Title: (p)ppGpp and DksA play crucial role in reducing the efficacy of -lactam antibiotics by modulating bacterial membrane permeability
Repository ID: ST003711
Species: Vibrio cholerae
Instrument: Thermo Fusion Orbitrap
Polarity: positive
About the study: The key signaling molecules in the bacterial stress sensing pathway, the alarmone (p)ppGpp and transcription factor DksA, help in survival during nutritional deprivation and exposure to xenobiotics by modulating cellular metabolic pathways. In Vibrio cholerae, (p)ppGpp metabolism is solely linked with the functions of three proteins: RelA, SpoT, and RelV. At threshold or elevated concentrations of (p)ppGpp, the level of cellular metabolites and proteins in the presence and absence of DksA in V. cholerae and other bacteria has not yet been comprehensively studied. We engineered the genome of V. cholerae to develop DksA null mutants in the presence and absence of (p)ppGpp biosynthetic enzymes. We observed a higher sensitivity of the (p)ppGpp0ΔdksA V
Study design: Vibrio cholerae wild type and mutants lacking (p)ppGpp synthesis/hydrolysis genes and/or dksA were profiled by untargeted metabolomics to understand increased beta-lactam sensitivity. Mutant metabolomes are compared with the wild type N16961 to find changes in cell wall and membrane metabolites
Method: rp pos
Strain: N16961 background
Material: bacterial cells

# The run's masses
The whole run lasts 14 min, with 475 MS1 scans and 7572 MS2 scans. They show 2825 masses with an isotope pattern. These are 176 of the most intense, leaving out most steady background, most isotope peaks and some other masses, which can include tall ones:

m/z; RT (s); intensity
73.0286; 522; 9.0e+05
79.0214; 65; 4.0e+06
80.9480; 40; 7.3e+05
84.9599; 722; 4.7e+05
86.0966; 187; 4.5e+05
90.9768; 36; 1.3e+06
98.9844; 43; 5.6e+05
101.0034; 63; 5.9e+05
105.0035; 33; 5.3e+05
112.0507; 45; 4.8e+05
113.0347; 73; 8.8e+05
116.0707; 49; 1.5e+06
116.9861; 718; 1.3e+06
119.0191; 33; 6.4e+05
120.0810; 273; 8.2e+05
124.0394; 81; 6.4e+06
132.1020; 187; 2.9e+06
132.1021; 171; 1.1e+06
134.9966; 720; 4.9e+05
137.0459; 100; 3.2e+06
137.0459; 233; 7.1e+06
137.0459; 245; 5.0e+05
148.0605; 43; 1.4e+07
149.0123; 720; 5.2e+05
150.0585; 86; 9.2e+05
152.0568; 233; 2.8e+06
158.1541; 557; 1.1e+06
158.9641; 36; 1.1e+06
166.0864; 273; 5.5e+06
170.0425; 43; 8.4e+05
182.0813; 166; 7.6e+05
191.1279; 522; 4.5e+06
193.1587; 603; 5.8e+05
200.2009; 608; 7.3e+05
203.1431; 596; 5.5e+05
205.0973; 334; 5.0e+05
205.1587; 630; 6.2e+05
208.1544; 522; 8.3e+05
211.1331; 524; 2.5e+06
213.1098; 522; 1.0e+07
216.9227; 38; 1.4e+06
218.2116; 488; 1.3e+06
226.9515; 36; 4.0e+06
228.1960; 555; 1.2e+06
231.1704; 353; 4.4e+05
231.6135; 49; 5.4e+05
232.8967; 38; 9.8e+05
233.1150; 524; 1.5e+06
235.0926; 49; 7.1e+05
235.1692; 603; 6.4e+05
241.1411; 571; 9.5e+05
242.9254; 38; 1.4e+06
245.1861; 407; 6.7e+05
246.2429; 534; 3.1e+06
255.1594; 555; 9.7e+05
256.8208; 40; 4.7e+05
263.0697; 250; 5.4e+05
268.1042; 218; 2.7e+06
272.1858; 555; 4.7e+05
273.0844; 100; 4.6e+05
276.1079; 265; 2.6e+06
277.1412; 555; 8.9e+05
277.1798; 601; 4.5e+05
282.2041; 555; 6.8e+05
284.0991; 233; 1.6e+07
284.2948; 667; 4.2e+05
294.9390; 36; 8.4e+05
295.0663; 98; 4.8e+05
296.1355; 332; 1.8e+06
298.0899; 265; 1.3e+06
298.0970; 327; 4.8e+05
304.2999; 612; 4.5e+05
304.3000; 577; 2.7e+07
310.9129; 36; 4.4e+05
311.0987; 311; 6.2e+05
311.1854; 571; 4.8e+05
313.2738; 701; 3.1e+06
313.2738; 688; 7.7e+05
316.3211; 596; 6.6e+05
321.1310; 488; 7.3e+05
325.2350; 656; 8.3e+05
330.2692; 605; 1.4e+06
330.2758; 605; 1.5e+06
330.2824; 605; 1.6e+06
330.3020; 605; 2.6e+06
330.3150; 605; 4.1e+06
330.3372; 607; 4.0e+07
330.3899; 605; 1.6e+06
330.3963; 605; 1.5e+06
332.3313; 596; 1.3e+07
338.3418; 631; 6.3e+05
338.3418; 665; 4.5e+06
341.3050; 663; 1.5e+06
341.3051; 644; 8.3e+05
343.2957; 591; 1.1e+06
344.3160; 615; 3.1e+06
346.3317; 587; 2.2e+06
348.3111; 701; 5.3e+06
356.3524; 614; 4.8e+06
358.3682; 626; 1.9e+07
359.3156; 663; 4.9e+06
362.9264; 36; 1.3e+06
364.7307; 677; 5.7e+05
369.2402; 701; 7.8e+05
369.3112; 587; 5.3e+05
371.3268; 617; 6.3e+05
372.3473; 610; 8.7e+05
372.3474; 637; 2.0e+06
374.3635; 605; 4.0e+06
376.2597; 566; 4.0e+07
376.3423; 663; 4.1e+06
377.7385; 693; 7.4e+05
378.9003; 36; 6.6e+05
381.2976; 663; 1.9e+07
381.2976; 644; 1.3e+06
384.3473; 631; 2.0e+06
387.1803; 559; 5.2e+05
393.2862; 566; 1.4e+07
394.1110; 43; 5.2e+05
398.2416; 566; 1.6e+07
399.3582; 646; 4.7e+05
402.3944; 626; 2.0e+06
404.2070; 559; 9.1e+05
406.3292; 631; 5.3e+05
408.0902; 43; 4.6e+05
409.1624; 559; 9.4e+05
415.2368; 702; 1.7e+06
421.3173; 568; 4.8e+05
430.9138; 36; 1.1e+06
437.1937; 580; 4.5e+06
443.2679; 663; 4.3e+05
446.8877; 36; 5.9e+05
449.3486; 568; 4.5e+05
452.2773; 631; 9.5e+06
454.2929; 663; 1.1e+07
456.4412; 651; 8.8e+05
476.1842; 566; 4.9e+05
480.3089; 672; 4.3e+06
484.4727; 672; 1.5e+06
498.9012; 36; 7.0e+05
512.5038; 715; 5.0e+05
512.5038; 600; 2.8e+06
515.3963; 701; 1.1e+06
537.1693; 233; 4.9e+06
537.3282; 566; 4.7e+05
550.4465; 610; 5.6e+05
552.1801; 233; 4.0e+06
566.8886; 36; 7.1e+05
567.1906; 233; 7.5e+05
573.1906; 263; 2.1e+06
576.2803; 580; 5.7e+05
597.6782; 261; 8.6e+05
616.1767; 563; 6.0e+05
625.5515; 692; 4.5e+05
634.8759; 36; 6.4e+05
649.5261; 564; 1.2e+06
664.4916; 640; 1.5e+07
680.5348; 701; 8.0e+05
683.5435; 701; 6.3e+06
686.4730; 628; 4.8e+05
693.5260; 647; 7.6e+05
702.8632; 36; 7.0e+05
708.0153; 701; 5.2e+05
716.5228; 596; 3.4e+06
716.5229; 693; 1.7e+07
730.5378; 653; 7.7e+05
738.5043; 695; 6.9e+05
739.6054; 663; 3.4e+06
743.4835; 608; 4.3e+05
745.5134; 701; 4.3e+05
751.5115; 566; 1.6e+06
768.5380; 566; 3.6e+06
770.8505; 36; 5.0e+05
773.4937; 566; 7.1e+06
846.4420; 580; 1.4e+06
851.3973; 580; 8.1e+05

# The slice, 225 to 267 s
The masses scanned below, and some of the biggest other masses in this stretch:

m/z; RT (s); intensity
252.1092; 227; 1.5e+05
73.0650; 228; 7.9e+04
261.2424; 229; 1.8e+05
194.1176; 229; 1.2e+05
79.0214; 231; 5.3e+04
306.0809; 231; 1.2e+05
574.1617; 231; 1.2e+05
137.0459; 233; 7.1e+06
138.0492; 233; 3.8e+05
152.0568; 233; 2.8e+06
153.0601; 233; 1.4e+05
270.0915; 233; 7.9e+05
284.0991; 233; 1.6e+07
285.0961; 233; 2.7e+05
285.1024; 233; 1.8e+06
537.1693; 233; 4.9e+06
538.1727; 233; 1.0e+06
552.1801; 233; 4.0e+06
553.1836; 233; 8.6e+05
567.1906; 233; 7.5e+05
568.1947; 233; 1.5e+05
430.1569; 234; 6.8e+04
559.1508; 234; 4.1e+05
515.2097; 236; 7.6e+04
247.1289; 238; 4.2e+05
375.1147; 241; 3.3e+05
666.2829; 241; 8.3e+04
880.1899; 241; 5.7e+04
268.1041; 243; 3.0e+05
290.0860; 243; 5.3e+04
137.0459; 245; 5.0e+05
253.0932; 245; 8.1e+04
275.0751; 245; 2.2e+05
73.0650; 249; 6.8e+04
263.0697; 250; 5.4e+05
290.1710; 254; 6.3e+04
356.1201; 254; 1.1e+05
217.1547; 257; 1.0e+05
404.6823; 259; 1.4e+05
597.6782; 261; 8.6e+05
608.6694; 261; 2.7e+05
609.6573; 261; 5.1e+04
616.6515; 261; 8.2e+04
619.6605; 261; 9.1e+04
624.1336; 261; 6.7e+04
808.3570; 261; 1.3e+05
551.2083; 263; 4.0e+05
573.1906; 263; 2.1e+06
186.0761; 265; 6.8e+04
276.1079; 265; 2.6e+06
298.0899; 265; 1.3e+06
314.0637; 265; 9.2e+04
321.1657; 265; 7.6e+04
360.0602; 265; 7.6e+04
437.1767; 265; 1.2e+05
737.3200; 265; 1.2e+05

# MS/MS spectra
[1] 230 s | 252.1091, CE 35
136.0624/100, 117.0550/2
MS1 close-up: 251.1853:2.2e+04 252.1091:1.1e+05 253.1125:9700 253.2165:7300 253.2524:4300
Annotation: [M+H]+ of C10H13N5O3; best candidate, uncertain: Deoxyadenosine, Nc1ncnc2c1ncn2C1CC(O)C(CO)O1.
Candidates for C10H13N5O3 [M+H]+, with the chance of each: Deoxyadenosine, Nc1ncnc2c1ncn2C1CC(O)C(CO)O1 56%; 5'-deoxyadenosine, CC1OC(n2cnc3c(N)ncnc32)C(O)C1O 5%; something else 39%

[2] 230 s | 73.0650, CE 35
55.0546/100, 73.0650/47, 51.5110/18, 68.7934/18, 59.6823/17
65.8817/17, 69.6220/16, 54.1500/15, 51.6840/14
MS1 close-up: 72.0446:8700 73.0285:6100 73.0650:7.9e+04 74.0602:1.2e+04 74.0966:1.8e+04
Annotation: The ion is C4H9O+.

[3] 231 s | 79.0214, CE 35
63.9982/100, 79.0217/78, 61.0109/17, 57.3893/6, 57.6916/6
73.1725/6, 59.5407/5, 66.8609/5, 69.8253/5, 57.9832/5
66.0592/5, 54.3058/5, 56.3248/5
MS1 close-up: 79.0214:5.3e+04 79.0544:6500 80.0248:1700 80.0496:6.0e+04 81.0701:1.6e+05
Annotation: The ion is C2H7OS+.
Candidates for C2H6OS [M+H]+, with the chance of each: Dimethyl sulfoxide, C[S+](C)[O-] 21%; 2-Mercaptoethanol, OCCS 7%; something else 72%

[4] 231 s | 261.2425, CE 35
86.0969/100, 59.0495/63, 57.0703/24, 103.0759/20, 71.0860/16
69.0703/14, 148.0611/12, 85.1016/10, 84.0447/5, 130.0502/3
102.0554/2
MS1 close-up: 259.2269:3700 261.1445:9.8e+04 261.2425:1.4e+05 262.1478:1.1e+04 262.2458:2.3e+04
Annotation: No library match. No formula scored well. Fragments with one fitting formula: 103.0759 C5H11O2+, 85.1016 C6H13+, 71.0860 C5H11+, 59.0495 C3H7O+, 57.0703 C4H9+.

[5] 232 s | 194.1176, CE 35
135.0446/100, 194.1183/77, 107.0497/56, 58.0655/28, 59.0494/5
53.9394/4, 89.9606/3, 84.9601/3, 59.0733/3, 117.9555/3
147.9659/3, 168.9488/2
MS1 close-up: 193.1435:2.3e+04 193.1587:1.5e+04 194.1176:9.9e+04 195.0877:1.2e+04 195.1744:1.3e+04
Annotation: Assigned ions: 135.0446 C8H7O2+, 107.0497 C7H7O+, 59.0494 C3H7O+, 58.0655 C3H8N+. [M]+ of C11H16NO2; best candidate, uncertain: (4-carboxyphenyl)methyl-trimethylazanium, C[N+](C)(C)Cc1ccc(C(=O)O)cc1.
Candidates for C11H16NO2 [M]+, with the chance of each: (4-carboxyphenyl)methyl-trimethylazanium, C[N+](C)(C)Cc1ccc(C(=O)O)cc1 56%; (3-carboxyphenyl)methyl-trimethylazanium, C[N+](C)(C)Cc1cccc(C(=O)O)c1 6%; something else 38%

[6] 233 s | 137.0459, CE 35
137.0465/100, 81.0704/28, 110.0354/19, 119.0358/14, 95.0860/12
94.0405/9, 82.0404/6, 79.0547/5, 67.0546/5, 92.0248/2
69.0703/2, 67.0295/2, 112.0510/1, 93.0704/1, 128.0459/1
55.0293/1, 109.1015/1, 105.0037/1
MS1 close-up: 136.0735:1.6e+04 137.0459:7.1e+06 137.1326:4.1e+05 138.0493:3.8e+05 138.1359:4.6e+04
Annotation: The ion is C5H5N4O+.

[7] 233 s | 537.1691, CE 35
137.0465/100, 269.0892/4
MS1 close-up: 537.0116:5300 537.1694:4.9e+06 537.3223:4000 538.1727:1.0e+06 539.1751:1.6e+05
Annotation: The ion is C20H25N8O10+. Class: Purine nucleosides.

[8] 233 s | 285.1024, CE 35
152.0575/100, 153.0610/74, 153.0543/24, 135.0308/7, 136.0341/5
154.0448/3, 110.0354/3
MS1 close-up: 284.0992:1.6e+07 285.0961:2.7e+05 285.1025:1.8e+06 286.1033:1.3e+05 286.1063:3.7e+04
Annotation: Likely formula C10H13N5O5 ([M+H]+, ion C10H14N5O5+). Class: Purine nucleosides. What was isolated is the M+1 isotope of that ion.

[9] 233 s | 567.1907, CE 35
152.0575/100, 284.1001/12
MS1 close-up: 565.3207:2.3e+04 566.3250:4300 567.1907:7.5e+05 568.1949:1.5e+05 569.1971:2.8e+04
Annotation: Peaks explained: 284.1001 C10H14N5O5+, 152.0575 C5H6N5O+. The ion is C20H27N10O10+.

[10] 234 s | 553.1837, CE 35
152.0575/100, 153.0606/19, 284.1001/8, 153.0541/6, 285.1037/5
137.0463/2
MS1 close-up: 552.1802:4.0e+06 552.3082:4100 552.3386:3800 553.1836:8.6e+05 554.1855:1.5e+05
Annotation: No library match. No formula scored well.

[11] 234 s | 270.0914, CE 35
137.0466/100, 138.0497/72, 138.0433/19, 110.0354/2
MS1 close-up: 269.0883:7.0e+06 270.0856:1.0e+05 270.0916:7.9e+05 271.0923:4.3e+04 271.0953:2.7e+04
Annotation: The ion is C10H13N4O5+. What was isolated is the M+1 isotope of that ion.

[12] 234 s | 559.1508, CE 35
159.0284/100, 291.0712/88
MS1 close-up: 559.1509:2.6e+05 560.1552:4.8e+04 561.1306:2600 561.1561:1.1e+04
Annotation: Fragments: 291.0712 C10H12N4NaO5+, 159.0284 C5H4N4NaO+. The ion is C20H24N8NaO10+.

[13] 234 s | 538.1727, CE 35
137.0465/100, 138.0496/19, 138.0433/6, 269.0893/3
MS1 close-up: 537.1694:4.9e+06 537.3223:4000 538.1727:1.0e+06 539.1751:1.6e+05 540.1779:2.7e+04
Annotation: The ion is C20H25N8O10+. What was isolated is the M+1 isotope of that ion.

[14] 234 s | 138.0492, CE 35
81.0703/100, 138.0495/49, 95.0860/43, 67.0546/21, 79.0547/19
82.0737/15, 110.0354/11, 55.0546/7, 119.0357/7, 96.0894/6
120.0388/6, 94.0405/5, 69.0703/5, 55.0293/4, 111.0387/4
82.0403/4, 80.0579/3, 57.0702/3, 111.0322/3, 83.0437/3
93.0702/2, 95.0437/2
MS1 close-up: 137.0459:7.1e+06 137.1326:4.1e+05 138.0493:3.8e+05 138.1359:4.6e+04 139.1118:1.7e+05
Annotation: The ion is C5H5N4O+. What was isolated is the M+1 isotope of that ion.

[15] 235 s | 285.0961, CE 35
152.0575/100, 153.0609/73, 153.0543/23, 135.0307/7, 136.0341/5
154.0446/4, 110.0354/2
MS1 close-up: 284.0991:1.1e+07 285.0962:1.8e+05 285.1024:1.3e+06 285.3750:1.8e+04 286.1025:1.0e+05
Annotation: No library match. No formula scored well. Fragments with one fitting formula: 135.0307 C5H3N4O+. The spectrum may be mixed.

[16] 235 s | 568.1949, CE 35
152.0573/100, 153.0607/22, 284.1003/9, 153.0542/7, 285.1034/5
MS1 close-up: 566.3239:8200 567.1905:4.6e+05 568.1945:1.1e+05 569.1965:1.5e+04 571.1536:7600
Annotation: The ion is C20H27N10O10+. What was isolated is the M+1 isotope of that ion.

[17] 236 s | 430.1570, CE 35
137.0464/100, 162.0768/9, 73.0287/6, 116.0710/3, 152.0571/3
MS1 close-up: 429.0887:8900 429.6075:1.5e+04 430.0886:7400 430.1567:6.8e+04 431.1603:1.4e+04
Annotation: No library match. Ranked ion formulas (unconfirmed): C16H24N5O9+, score 0.63. The first would be C16H23N5O9 as [M+H]+. Assuming C16H24N5O9+: assigned ions: 162.0768 C6H12NO4+, 137.0464 C5H5N4O+, 73.0287 C3H5O2+.

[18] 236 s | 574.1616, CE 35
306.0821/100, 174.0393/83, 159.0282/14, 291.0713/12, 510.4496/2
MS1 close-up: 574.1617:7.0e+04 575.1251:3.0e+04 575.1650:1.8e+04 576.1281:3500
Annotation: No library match. No formula scored well.

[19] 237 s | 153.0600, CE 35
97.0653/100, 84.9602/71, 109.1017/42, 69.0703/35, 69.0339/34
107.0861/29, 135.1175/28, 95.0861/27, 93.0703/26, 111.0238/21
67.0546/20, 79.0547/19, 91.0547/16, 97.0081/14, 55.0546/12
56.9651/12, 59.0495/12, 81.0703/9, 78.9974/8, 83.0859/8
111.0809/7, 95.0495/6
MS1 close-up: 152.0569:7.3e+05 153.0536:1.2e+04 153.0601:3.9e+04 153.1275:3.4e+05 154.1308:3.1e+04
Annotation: Best ion formula, uncertain: C5H6N5O+. What was isolated is the M+1 isotope of that ion. The spectrum may be mixed.

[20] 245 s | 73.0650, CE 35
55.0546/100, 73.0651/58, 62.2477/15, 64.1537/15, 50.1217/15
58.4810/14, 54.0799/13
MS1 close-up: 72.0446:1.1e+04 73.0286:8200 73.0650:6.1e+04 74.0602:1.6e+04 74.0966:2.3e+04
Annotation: The ion is C4H9O+.
Candidates for C4H8O [M+H]+, with the chance of each: 2-methylpropanal, CC(C)C=O 14%; Butanone, CCC(C)=O 7%; Butanal, CCCC=O 3%; something else 76%

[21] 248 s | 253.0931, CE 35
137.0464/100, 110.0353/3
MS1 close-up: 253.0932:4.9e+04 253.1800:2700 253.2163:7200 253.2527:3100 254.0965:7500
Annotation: Peaks explained: 137.0464 C5H5N4O+, 110.0353 C4H4N3O+. Level 2: Deoxyinosine | C10H12N4O4 | [M+H]+ | O=c1[nH]cnc2c1ncn2C1CC(O)C(CO)O1

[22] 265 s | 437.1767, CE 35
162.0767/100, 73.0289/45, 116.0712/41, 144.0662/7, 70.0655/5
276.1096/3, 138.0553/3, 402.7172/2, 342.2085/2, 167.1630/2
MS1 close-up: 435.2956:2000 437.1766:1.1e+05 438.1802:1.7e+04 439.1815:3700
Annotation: Fragments: 162.0767 C6H12NO4+, 144.0662 C6H10NO3+, 116.0712 C5H10NO2+, 73.0289 C3H5O2+. Formula C17H28N2O11 ([M+H]+), rings plus double bonds: 5. No structure assigned.

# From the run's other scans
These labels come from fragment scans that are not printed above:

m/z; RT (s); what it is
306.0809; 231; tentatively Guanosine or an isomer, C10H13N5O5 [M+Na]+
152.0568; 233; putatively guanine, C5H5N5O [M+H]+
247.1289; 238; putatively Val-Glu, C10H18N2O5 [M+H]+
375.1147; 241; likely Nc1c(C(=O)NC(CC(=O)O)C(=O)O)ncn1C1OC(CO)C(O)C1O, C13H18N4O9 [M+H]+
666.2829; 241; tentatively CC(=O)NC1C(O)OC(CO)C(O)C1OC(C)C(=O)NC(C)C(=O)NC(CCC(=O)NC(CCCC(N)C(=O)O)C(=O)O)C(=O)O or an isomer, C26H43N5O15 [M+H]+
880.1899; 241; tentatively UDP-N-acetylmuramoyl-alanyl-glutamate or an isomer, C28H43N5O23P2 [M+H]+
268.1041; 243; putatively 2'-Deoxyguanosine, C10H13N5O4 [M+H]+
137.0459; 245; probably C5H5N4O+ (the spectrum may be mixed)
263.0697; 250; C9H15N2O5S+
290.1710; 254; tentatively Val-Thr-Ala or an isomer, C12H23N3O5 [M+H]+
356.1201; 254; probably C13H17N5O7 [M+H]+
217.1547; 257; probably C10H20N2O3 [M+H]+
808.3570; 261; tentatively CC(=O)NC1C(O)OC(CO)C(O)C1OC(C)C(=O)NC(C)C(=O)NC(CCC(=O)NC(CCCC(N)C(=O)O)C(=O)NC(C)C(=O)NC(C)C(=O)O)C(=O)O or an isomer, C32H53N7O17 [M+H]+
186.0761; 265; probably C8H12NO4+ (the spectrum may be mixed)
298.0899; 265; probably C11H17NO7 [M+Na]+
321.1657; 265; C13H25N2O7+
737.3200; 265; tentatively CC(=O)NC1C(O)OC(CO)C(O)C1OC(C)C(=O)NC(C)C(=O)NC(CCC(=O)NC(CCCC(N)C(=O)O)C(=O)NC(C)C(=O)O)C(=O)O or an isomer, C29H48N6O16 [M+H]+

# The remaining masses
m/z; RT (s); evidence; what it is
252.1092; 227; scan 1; tentatively Deoxyadenosine, C10H13N5O3 [M+H]+
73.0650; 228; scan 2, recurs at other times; probably C4H9O+ (perhaps background, or a peak's tail)
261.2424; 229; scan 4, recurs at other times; no label (perhaps background, or a peak's tail)
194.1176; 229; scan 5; tentatively (4-carboxyphenyl)methyl-trimethylazanium, C11H16NO2 [M]+, usually a lab contaminant
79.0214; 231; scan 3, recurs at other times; C2H7OS+ (perhaps background, or a peak's tail)
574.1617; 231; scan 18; no label
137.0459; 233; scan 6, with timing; C5H5N4O+, probably an in-source fragment of the molecule that gives 537.1693 (C20H25N8O10+)
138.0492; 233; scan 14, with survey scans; probably an isotope peak of 137.0459
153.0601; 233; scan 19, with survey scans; probably an isotope peak of 152.0568
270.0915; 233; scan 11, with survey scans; probably an isotope peak of 269.0882
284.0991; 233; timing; probably [M+H]+ of the molecule that gives 306.0809 (tentatively Guanosine or an isomer)
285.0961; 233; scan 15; no label
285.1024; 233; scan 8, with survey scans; probably an isotope peak of 284.0991
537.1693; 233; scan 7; C20H25N8O10+
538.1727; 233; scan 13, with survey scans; probably an isotope peak of 537.1693
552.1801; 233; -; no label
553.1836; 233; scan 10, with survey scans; probably an isotope peak of 552.1801
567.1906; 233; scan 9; C20H27N10O10+
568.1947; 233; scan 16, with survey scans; probably an isotope peak of 567.1906
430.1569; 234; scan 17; no label
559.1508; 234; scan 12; C20H24N8NaO10+
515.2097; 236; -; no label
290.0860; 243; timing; probably [M+Na]+ of the molecule that gives 268.1041 (putatively 2'-Deoxyguanosine)
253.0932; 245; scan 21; putatively Deoxyinosine, C10H12N4O4 [M+H]+
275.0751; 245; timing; probably [M+Na]+ of the molecule that gives 253.0932 (putatively Deoxyinosine)
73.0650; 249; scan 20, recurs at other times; C4H9O+ (perhaps background, or a peak's tail)
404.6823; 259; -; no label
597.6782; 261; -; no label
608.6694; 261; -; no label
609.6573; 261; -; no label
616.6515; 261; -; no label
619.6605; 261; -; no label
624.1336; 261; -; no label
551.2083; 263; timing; probably [2M+H]+ of the molecule that gives 298.0899 (C11H17NO7)
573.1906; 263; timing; probably [2M+Na]+ of the molecule that gives 298.0899 (C11H17NO7)
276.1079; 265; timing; probably [M+H]+ of the molecule that gives 298.0899 (C11H17NO7)
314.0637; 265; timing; probably [M+K]+ of the molecule that gives 298.0899 (C11H17NO7)
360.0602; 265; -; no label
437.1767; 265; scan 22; probably C17H28N2O11 [M+H]+

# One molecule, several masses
- At 231 s, 2 masses probably come from one molecule, tentatively Guanosine or an isomer (C10H13N5O5): 306.0809 [M+Na]+ and 284.0991 [M+H]+.
- At 243 s, 2 masses probably come from one molecule, putatively 2'-Deoxyguanosine (C10H13N5O4): 268.1041 [M+H]+ and 290.0860 [M+Na]+.
- At 245 s, 2 masses probably come from one molecule, putatively Deoxyinosine (C10H12N4O4): 253.0932 [M+H]+ and 275.0751 [M+Na]+.
- At 265 s, 5 masses probably come from one molecule, C11H17NO7: 298.0899 [M+Na]+, 276.1079 [M+H]+, 314.0637 [M+K]+, 551.2083 [2M+H]+ and 573.1906 [2M+Na]+.